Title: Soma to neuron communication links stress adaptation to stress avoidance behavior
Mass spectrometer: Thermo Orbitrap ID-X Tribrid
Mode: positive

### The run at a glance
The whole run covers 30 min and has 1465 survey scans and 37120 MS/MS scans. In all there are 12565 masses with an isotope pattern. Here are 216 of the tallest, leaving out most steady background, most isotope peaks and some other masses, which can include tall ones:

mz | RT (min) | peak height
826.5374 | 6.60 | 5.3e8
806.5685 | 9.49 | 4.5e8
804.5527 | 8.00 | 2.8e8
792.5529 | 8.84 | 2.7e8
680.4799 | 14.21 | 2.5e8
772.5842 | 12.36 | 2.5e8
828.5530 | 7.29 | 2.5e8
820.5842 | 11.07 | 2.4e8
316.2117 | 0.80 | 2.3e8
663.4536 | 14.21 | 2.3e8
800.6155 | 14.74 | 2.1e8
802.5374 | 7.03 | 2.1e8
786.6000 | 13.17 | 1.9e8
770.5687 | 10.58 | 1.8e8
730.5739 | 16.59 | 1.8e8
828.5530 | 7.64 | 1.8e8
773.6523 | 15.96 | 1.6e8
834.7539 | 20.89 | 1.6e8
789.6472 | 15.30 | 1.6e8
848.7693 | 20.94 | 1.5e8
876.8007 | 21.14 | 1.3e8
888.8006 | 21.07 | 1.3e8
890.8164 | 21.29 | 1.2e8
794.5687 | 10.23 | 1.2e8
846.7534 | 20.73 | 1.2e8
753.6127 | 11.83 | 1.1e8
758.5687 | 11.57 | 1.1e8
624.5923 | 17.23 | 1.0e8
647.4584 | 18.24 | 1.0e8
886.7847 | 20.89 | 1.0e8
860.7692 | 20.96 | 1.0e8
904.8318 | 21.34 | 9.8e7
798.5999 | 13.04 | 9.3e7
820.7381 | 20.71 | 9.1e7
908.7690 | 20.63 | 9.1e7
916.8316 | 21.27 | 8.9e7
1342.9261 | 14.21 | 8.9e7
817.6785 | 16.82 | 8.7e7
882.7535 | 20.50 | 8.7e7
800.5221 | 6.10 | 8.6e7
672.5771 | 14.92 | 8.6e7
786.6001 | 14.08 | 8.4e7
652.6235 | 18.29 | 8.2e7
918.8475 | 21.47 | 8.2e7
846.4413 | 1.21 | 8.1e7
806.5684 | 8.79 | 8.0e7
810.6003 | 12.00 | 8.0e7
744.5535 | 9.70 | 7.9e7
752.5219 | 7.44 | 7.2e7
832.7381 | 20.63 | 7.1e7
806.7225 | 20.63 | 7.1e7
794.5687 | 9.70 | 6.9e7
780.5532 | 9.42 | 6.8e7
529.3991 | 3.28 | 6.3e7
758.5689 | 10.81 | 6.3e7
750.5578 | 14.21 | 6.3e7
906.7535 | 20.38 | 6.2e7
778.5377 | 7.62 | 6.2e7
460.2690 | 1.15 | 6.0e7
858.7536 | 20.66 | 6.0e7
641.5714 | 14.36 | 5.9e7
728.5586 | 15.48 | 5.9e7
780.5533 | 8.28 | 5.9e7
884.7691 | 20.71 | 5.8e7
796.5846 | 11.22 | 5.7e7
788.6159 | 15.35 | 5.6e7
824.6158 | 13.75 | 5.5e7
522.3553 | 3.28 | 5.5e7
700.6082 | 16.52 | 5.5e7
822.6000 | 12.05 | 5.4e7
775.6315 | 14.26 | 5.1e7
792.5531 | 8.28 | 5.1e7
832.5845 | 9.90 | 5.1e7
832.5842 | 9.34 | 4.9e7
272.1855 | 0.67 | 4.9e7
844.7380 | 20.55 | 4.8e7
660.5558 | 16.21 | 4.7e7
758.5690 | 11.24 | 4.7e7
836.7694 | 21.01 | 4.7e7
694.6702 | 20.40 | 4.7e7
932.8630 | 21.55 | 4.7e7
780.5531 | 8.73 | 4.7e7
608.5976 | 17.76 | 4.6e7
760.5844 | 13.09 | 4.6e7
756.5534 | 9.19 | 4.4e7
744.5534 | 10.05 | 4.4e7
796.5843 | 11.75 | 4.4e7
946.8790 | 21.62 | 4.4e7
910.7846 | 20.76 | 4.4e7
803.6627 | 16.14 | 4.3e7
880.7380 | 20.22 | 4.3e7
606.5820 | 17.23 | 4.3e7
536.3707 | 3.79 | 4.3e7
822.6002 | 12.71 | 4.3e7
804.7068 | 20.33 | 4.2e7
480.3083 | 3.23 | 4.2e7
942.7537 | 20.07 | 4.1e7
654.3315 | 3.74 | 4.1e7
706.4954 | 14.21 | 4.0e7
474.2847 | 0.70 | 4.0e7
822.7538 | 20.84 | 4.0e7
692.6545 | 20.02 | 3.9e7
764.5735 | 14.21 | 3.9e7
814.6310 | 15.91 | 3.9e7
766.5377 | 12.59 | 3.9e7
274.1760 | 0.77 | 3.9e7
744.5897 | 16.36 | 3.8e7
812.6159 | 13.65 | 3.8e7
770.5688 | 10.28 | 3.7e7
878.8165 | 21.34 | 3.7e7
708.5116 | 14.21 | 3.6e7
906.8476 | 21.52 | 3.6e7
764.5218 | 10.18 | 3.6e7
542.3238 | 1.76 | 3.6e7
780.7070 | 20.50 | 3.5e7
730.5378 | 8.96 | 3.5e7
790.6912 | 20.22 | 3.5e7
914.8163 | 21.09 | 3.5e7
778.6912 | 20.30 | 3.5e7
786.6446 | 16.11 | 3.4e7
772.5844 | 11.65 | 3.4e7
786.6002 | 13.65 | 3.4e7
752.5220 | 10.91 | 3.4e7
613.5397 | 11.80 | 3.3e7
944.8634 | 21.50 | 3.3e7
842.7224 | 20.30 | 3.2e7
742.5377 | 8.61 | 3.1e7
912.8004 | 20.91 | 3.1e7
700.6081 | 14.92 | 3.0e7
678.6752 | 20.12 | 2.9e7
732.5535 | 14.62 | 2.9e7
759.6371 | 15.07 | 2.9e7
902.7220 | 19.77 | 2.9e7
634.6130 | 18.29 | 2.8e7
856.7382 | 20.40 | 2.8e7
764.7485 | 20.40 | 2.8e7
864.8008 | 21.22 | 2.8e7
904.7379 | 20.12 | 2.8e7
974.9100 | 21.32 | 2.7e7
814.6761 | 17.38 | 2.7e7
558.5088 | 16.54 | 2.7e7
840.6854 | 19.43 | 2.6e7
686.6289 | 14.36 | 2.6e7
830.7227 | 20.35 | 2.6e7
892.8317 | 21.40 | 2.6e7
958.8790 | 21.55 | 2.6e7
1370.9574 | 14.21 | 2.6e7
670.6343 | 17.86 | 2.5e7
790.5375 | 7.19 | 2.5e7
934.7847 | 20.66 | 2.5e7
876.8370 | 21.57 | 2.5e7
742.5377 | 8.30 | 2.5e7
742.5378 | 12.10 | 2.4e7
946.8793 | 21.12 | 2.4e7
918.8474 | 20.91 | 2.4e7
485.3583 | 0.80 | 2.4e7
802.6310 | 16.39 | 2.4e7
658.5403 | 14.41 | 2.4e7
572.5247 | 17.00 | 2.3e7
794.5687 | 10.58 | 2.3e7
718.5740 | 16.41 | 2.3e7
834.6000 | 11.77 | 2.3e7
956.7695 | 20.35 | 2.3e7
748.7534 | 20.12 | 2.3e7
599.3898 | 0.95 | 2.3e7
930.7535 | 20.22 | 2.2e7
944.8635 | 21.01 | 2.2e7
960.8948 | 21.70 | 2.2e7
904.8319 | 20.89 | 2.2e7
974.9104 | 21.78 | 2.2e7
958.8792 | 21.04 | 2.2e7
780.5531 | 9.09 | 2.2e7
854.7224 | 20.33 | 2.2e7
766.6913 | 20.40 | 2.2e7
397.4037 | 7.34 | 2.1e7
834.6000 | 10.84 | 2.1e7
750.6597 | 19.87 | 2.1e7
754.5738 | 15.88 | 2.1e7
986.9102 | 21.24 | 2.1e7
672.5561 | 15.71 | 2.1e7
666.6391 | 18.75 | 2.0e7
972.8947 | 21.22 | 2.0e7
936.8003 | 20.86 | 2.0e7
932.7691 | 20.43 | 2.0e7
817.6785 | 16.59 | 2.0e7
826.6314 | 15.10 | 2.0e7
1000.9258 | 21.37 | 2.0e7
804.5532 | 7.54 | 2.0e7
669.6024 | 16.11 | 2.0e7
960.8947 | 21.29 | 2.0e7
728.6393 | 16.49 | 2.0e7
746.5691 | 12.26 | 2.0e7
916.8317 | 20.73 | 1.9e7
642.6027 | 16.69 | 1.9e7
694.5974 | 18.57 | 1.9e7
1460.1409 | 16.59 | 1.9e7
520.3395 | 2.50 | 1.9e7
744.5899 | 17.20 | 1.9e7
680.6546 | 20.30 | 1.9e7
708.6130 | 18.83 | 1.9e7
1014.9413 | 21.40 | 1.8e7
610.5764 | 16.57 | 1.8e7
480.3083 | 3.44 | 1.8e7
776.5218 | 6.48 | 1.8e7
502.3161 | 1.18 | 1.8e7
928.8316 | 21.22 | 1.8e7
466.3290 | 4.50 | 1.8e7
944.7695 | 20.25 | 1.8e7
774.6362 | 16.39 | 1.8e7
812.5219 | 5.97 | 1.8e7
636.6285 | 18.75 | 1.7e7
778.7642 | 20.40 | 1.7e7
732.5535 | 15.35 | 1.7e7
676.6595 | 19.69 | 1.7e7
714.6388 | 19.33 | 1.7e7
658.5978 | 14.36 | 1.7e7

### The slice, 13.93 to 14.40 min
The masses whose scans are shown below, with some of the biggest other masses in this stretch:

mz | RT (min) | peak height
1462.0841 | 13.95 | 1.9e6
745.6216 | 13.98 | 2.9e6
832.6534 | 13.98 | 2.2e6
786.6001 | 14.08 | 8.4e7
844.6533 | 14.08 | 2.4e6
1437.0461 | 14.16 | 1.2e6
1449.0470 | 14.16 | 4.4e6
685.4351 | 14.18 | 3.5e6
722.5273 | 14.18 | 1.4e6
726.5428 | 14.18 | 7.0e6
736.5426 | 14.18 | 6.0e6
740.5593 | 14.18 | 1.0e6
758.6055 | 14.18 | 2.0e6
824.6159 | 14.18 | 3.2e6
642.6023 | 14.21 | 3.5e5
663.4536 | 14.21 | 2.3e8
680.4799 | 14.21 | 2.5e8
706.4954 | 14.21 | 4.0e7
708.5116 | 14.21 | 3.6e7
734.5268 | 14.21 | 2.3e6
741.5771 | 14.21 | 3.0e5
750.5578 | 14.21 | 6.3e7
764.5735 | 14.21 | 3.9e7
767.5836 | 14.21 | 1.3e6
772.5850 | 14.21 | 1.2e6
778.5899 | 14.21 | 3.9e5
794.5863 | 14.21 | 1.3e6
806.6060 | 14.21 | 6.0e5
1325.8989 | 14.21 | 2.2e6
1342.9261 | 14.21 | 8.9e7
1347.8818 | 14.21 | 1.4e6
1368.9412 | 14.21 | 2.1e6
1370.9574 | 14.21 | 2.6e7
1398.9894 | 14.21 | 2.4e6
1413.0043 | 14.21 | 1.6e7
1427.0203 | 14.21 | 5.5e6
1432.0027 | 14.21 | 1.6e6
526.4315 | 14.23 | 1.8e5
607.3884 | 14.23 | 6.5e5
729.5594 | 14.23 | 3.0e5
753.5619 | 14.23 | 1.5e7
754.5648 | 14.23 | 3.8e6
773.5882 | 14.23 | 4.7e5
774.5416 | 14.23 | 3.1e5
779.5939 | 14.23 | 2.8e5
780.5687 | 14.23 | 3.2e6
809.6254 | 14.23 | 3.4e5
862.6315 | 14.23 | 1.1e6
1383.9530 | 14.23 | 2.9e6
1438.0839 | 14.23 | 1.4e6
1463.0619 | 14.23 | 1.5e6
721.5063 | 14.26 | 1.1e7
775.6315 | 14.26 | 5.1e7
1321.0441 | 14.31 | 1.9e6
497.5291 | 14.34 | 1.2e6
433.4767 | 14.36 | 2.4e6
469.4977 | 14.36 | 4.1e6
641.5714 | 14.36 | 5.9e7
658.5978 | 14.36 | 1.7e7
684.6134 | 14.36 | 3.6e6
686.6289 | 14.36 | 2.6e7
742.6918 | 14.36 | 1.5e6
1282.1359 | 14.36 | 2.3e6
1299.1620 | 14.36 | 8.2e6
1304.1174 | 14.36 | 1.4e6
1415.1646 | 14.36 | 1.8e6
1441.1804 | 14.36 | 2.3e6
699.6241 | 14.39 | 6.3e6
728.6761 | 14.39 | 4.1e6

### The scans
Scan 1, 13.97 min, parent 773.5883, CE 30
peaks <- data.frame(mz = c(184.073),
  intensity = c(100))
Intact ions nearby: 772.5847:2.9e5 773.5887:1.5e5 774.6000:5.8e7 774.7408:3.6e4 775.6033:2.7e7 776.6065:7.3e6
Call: Likely PE-NMe2(18:0/18:2(9Z,12Z)), CCCCCC=CCC=CCCCCCCCC(=O)OC(COC(=O)CCCCCCCCCCCCCCCCC)COP(=O)(O)OCCN(C)C or a close isomer (C43H82NO8P, [M+H]+). Likely class: Glycerophospholipids. The selected precursor is its M+1 isotope peak.

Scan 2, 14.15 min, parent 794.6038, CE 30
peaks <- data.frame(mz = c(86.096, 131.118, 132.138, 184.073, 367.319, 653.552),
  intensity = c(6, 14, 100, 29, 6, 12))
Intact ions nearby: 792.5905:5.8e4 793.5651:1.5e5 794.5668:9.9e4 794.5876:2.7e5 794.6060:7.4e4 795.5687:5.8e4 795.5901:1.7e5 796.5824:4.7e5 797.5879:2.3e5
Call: Ion C46H85NO7P+, likely [M+H]+ of C46H84NO7P; structure open. Likely class: Glycerophospholipids. This scan alone may not settle the call. The spectrum may be mixed.
Peak formulas, by exact mass:
- 86.096 = C5H12N+
- 132.138 = C7H18NO+
- 184.073 = C5H15NO4P+
- 367.319 = C23H43O3+

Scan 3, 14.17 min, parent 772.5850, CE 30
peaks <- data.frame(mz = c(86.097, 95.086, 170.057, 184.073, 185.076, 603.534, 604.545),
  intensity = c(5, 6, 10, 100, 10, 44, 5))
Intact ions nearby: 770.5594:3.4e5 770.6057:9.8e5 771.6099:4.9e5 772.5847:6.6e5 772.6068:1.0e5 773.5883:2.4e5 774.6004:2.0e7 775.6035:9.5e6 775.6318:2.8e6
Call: Ion formula C43H83NO8P+; adduct and structure open. Likely class: Glycerophospholipids.
Peak formulas, by exact mass:
- 86.097 = C5H12N+
- 95.086 = C7H11+
- 170.057 = C4H13NO4P+
- 184.073 = C5H15NO4P+
- 603.534 = C39H71O4+
- 604.545 = C42H70NO+

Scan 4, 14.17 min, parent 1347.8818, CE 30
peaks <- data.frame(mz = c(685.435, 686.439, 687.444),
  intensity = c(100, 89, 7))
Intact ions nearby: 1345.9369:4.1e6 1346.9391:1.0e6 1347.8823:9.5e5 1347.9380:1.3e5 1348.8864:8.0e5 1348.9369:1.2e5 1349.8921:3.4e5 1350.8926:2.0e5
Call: Tentative composition C84H126NaO8P2+. Another ion of the same compound would help confirm this. Much of the strong signal is not assigned to this ion.

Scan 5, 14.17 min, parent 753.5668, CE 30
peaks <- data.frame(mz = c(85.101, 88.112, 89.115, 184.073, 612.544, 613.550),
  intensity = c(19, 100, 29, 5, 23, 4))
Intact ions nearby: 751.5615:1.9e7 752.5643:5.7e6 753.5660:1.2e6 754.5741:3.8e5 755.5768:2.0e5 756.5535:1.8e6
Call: By mass alone: 88.112 C5H14N+, 85.101 C6H13+.

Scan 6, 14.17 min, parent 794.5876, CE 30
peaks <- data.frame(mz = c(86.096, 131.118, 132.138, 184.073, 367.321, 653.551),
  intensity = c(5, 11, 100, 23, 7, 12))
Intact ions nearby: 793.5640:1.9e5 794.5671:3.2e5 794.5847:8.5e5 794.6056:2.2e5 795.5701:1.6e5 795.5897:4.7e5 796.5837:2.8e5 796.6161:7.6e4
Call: By mass alone: 132.138 C7H18NO+, 131.118 C6H15N2O+.

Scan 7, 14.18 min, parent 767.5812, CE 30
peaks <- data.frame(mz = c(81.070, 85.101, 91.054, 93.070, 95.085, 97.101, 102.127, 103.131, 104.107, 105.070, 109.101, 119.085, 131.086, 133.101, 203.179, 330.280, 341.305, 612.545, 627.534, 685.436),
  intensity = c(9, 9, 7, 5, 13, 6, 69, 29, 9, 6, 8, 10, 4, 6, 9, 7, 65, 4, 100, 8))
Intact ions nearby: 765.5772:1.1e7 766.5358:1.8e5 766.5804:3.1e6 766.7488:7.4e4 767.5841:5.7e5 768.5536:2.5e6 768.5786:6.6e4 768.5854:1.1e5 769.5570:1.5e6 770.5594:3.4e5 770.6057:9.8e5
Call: By mass alone: 133.101 C10H13+, 119.085 C9H11+, 109.101 C8H13+, 105.070 C8H9+, 104.107 C5H14NO+, 102.127 C6H16N+, 97.101 C7H13+, 95.085 C7H11+, 91.054 C7H7+, 85.101 C6H13+, 81.070 C6H9+.

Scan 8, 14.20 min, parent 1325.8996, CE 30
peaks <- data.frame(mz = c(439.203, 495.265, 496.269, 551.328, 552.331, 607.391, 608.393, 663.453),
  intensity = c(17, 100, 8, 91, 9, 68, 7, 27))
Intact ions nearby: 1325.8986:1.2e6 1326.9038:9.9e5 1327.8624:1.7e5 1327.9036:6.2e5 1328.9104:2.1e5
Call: Elutes with scan 4, and the two masses fit one molecule, C84H126O8P2, as [M+Na]+ there and [M+H]+ here. So this ion is probably C84H127O8P2+.

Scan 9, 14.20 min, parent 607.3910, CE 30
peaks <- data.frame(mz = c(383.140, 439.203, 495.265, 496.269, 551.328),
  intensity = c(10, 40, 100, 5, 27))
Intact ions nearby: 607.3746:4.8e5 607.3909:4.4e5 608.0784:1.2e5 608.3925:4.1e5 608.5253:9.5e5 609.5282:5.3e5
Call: Unknown. The spectrum may be mixed.

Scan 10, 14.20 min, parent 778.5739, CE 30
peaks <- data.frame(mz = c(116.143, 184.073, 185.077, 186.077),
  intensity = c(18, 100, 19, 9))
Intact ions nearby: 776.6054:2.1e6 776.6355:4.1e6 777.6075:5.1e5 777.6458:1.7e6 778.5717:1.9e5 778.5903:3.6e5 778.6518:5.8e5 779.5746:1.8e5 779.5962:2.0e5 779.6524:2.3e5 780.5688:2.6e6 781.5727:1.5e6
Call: Ion C45H81NO7P+, likely [M+H]+ of C45H80NO7P; structure open. The spectrum may be mixed.
Peak formulas, by exact mass:
- 116.143 = C7H18N+
- 184.073 = C5H15NO4P+

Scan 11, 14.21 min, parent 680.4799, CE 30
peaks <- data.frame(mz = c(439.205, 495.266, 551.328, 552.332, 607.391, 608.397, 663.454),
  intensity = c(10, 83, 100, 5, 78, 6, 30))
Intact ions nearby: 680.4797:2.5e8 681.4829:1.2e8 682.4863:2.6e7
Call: Likely Tris(2,4-di-tert-butylphenyl)phosphate, CC(C)(C)c1ccc(OP(=O)(Oc2ccc(C(C)(C)C)cc2C(C)(C)C)Oc2ccc(C(C)(C)C)cc2C(C)(C)C)c(C(C)(C)C)c1 (C42H63O4P, [M+NH4]+). Likely class: Organic phosphoric acids and derivatives.
Ranked candidates for C42H63O4P [M+NH4]+:
- Tris(2,4-di-tert-butylphenyl)phosphate, CC(C)(C)c1ccc(OP(=O)(Oc2ccc(C(C)(C)C)cc2C(C)(C)C)Oc2ccc(C(C)(C)C)cc2C(C)(C)C)c(C(C)(C)C)c1 0.70
- tris(3,5-ditert-butylphenyl) phosphate, CC(C)(C)c1cc(OP(=O)(Oc2cc(C(C)(C)C)cc(C(C)(C)C)c2)Oc2cc(C(C)(C)C)cc(C(C)(C)C)c2)cc(C(C)(C)C)c1 0.04
- not listed 0.26
Peak formulas, by exact mass:
- 495.266 = C30H40O4P+
- 551.328 = C34H48O4P+
- 607.391 = C38H56O4P+
- 663.454 = C42H64O4P+

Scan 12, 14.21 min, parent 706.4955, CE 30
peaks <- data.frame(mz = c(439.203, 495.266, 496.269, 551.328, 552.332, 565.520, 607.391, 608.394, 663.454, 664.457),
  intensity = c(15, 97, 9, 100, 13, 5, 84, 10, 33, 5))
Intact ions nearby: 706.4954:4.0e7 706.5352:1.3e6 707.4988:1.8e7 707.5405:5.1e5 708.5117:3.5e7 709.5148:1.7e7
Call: Formula candidates: C44H69NO4P+ 0.47.

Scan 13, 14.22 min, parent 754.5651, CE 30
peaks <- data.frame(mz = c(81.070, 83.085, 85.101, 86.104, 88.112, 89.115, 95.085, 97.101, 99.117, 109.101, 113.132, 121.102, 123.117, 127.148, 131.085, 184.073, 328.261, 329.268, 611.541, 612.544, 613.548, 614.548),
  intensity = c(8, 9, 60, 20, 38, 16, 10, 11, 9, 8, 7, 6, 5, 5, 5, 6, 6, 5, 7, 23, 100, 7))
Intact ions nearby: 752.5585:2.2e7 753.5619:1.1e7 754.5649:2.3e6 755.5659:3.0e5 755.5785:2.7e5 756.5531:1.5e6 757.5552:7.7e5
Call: By mass alone: 127.148 C9H19+, 123.117 C9H15+, 113.132 C8H17+, 109.101 C8H13+, 99.117 C7H15+, 97.101 C7H13+, 95.085 C7H11+, 88.112 C5H14N+, 85.101 C6H13+, 83.085 C6H11+, 81.070 C6H9+.

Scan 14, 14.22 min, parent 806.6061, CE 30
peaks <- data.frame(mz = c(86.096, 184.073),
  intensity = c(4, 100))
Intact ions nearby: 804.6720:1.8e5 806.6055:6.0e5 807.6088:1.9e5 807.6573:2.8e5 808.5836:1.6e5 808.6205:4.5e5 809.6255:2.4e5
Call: Ion formula C47H85NO7P+; adduct and structure open. Likely class: Glycerophospholipids.
Peak formulas, by exact mass:
- 86.096 = C5H12N+
- 184.073 = C5H15NO4P+

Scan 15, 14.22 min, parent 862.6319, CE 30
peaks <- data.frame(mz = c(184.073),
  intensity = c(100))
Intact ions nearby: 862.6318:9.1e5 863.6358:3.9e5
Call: Ion C50H89NO8P+, likely [M+H]+ of C50H88NO8P; structure open. Likely class: Glycerophospholipids.
Peak formulas, by exact mass:
- 184.073 = C5H15NO4P+

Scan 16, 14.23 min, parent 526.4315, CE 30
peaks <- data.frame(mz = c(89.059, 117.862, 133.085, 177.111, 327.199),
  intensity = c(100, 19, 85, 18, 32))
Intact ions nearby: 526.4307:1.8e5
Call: Ion C27H60NO8+, likely [M+NH4]+ of C27H56O8; structure open. Likely class: Organooxygen compounds.
Ranked candidates for C27H56O8 [M+NH4]+:
- CCCCCCCCCCCCCOCCOCCOCCOCCOCCOCCOCCO 0.19
- CCCCCCCCCCCC(C)OCCOCCOCCOCCOCCOCCOCCO (in silico) 0.10
- not listed 0.71

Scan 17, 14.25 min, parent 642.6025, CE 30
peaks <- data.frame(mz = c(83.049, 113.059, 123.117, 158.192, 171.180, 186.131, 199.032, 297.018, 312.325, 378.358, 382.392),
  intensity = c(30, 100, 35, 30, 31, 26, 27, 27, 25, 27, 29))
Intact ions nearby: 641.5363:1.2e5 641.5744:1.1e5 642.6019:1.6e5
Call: Ion formula C39H80NO5+; adduct and structure open.

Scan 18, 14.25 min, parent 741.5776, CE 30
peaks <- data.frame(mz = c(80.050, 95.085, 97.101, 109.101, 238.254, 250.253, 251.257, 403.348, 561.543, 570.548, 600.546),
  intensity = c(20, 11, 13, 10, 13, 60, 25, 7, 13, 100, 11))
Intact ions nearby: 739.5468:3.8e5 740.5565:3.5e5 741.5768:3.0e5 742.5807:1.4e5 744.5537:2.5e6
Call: By mass alone: 109.101 C8H13+, 97.101 C7H13+, 95.085 C7H11+, 80.050 C5H6N+.

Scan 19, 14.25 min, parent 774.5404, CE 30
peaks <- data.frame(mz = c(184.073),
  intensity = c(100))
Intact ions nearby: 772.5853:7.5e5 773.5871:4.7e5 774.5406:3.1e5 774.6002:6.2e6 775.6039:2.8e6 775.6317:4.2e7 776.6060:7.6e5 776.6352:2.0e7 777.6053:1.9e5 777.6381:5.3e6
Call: Tentative composition C43H78NNaO7P+. Another ion of the same compound would help confirm this. The spectrum may be mixed.

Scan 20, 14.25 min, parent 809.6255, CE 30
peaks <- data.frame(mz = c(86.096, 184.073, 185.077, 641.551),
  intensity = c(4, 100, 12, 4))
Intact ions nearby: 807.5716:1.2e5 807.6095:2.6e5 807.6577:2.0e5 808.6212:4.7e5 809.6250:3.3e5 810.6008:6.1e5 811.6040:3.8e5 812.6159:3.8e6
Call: Tentative composition C47H87NO7P+.

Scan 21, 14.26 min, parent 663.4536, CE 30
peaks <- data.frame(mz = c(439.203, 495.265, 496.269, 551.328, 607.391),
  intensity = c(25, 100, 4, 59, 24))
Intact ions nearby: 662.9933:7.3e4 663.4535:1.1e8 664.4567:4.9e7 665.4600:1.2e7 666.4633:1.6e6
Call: Appears at about the same time as scan 11, and together they fit one molecule, C42H63O4P, as [M+NH4]+ there and [M+H]+ here. C42H63O4P, seen as [M+H]+. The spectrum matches Tris(2,4-di-tert-butylphenyl)phosphate, C(C)(C)(C)c1ccc(OP(=O)(Oc2ccc(C(C)(C)C)cc2C(C)(C)C)Oc2ccc(C(C)(C)C)cc2C(C)(C)C)c(C(C)(C)C)c1 (MSI level 2). Belongs to Organic acids and derivatives > Organic phosphoric acids and derivatives.
Peak formulas, by exact mass:
- 439.203 = C26H32O4P+
- 495.265 = C30H40O4P+
- 551.328 = C34H48O4P+
- 607.391 = C38H56O4P+

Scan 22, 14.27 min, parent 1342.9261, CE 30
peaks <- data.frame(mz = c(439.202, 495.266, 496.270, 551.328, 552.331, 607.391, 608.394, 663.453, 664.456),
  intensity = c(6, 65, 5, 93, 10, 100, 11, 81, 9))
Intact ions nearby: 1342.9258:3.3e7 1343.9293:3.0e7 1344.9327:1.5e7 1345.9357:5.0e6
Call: Elutes with scan 4, and together they fit one molecule, C84H126O8P2, as [M+Na]+ there and [M+NH4]+ here. The ion is then C84H130NO8P2+.

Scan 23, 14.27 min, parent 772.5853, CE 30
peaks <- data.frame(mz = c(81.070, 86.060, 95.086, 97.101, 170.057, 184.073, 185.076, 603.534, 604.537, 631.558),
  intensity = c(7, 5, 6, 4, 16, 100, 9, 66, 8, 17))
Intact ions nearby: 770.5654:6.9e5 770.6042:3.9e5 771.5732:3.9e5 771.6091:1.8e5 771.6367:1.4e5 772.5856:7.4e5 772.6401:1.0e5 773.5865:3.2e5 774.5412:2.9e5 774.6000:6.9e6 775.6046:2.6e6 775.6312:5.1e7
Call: Ion formula C43H83NO8P+; adduct and structure open. Likely class: Glycerophospholipids.
Peak formulas, by exact mass:
- 81.070 = C6H9+
- 86.060 = C4H8NO+
- 95.086 = C7H11+
- 97.101 = C7H13+
- 170.057 = C4H13NO4P+
- 184.073 = C5H15NO4P+
- 603.534 = C39H71O4+

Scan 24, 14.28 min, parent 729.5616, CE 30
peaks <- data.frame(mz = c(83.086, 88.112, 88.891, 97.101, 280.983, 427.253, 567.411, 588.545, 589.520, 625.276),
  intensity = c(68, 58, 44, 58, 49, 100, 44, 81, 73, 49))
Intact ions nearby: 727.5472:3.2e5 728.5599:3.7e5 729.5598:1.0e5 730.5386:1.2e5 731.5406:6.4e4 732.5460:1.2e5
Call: Tentative composition C41H79NO7P+. The selected precursor is its M+1 isotope peak.

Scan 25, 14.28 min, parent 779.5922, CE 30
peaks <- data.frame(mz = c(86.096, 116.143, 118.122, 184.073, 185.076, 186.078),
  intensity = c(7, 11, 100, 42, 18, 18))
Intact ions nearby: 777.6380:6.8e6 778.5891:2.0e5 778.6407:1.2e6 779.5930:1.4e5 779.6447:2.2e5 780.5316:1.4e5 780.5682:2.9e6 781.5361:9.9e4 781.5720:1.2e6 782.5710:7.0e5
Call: By mass alone: 118.122 C6H16NO+, 116.143 C7H18N+, 86.096 C5H12N+. The spectrum may be mixed.

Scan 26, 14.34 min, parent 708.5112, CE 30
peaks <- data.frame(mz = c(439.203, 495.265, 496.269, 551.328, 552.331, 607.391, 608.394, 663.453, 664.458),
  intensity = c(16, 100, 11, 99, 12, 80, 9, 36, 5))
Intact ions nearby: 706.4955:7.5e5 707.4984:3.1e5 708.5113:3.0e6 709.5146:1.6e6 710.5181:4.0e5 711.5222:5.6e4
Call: Mass differences fit C2H7N to 663.453. Formula candidates: C44H71NO4P+ 0.35.

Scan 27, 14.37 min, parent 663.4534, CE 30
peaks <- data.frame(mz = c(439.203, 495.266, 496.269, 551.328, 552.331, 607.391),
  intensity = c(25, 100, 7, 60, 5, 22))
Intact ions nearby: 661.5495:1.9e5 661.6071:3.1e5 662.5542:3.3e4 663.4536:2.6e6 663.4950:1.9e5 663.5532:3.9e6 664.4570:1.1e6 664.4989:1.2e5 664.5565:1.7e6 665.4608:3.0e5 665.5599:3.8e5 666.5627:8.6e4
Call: Elutes with scan 11, and the two masses fit one molecule, C42H63O4P, as [M+NH4]+ there and [M+H]+ here. Tris(2,4-di-tert-butylphenyl)phosphate, C42H63O4P, [M+H]+, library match (level 2). SMILES CC(C)(C)c1ccc(OP(=O)(Oc2ccc(C(C)(C)C)cc2C(C)(C)C)Oc2ccc(C(C)(C)C)cc2C(C)(C)C)c(C(C)(C)C)c1. Class: Organic phosphoric acids and derivatives.
Peak formulas, by exact mass:
- 439.203 = C26H32O4P+
- 495.266 = C30H40O4P+
- 551.328 = C34H48O4P+
- 607.391 = C38H56O4P+

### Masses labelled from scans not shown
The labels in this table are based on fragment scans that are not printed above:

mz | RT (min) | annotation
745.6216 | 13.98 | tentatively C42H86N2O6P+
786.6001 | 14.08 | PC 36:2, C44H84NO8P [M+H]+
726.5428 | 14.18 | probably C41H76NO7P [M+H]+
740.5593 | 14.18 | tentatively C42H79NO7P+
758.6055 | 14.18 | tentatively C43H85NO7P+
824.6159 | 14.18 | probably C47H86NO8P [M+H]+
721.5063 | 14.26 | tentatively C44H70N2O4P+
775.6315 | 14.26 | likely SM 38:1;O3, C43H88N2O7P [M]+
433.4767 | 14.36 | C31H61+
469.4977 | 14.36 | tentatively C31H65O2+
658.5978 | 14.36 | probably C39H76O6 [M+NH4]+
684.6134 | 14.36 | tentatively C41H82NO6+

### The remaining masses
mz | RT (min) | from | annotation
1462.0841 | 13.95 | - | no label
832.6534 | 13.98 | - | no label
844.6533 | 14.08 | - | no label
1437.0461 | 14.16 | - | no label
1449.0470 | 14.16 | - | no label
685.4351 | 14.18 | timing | probably [M+Na]+ of the molecule that gives 680.4799 (likely Tris(2,4-di-tert-butylphenyl)phosphate), usually a lab contaminant
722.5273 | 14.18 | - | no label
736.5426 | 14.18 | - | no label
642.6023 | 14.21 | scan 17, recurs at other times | probably C39H80NO5+ (perhaps background, or a peak's tail)
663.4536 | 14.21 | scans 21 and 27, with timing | probably [M+H]+ of the molecule that gives 680.4799 (likely Tris(2,4-di-tert-butylphenyl)phosphate), usually a lab contaminant
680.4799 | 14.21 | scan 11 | likely Tris(2,4-di-tert-butylphenyl)phosphate, C42H63O4P [M+NH4]+, usually a lab contaminant
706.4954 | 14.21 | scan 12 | no label
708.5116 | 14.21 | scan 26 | no label
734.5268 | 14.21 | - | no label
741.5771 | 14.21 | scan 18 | no label
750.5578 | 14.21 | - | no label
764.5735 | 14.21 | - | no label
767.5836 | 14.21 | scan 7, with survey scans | probably an isotope peak of 764.5735
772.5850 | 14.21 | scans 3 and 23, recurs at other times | C43H83NO8P+ (perhaps background, or a peak's tail)
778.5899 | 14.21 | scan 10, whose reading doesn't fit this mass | no label
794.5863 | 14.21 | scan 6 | no label
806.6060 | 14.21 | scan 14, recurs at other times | C47H85NO7P+ (perhaps background, or a peak's tail)
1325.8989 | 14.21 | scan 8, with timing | probably [2M+H]+ of the molecule that gives 680.4799 (likely Tris(2,4-di-tert-butylphenyl)phosphate), usually a lab contaminant
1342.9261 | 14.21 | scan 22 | tentatively C84H130NO8P2+ (the spectrum may be mixed)
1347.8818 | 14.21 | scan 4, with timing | probably [2M+Na]+ of the molecule that gives 680.4799 (likely Tris(2,4-di-tert-butylphenyl)phosphate), usually a lab contaminant
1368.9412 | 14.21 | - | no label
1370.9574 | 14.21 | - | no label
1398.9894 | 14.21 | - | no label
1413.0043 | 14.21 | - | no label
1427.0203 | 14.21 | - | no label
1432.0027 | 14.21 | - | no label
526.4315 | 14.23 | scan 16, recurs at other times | probably C27H56O8 [M+NH4]+ (perhaps background, or a peak's tail)
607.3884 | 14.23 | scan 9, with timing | probably an in-source fragment of the molecule that gives 680.4799 (likely Tris(2,4-di-tert-butylphenyl)phosphate), usually a lab contaminant
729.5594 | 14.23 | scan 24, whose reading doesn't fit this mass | no label
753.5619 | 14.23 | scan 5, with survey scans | probably an isotope peak of 750.5578
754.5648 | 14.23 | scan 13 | no label
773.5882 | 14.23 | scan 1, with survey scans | probably an isotope peak of 772.5850
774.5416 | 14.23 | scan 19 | tentatively C43H78NNaO7P+ (the spectrum may be mixed)
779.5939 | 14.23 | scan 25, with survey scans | probably an isotope peak of 778.5899
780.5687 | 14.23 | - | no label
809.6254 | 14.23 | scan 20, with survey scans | probably an isotope peak of 808.6210
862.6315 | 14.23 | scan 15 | probably C50H88NO8P [M+H]+
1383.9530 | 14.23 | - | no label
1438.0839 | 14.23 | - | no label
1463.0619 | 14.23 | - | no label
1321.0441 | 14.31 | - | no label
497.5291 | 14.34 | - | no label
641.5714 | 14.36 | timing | probably [M+H]+ of the molecule that gives 658.5978 (C39H76O6)
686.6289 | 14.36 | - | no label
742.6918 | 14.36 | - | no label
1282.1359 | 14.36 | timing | probably [2M+H]+ of the molecule that gives 658.5978 (C39H76O6)
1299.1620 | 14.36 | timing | probably [2M+NH4]+ of the molecule that gives 658.5978 (C39H76O6)
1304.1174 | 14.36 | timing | probably [2M+Na]+ of the molecule that gives 658.5978 (C39H76O6)
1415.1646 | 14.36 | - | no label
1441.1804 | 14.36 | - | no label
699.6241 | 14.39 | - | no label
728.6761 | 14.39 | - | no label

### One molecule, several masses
- At 14.21 min, 6 masses probably come from one molecule, likely Tris(2,4-di-tert-butylphenyl)phosphate (C42H63O4P), usually a lab contaminant: 680.4799 [M+NH4]+, 663.4536 [M+H]+, 685.4351 [M+Na]+, 1325.8989 [2M+H]+, 1347.8818 [2M+Na]+ and 607.3884 fragment.
- At 14.36 min, 5 masses probably come from one molecule, C39H76O6: 658.5978 [M+NH4]+, 641.5714 [M+H]+, 1282.1359 [2M+H]+, 1304.1174 [2M+Na]+ and 1299.1620 [2M+NH4]+.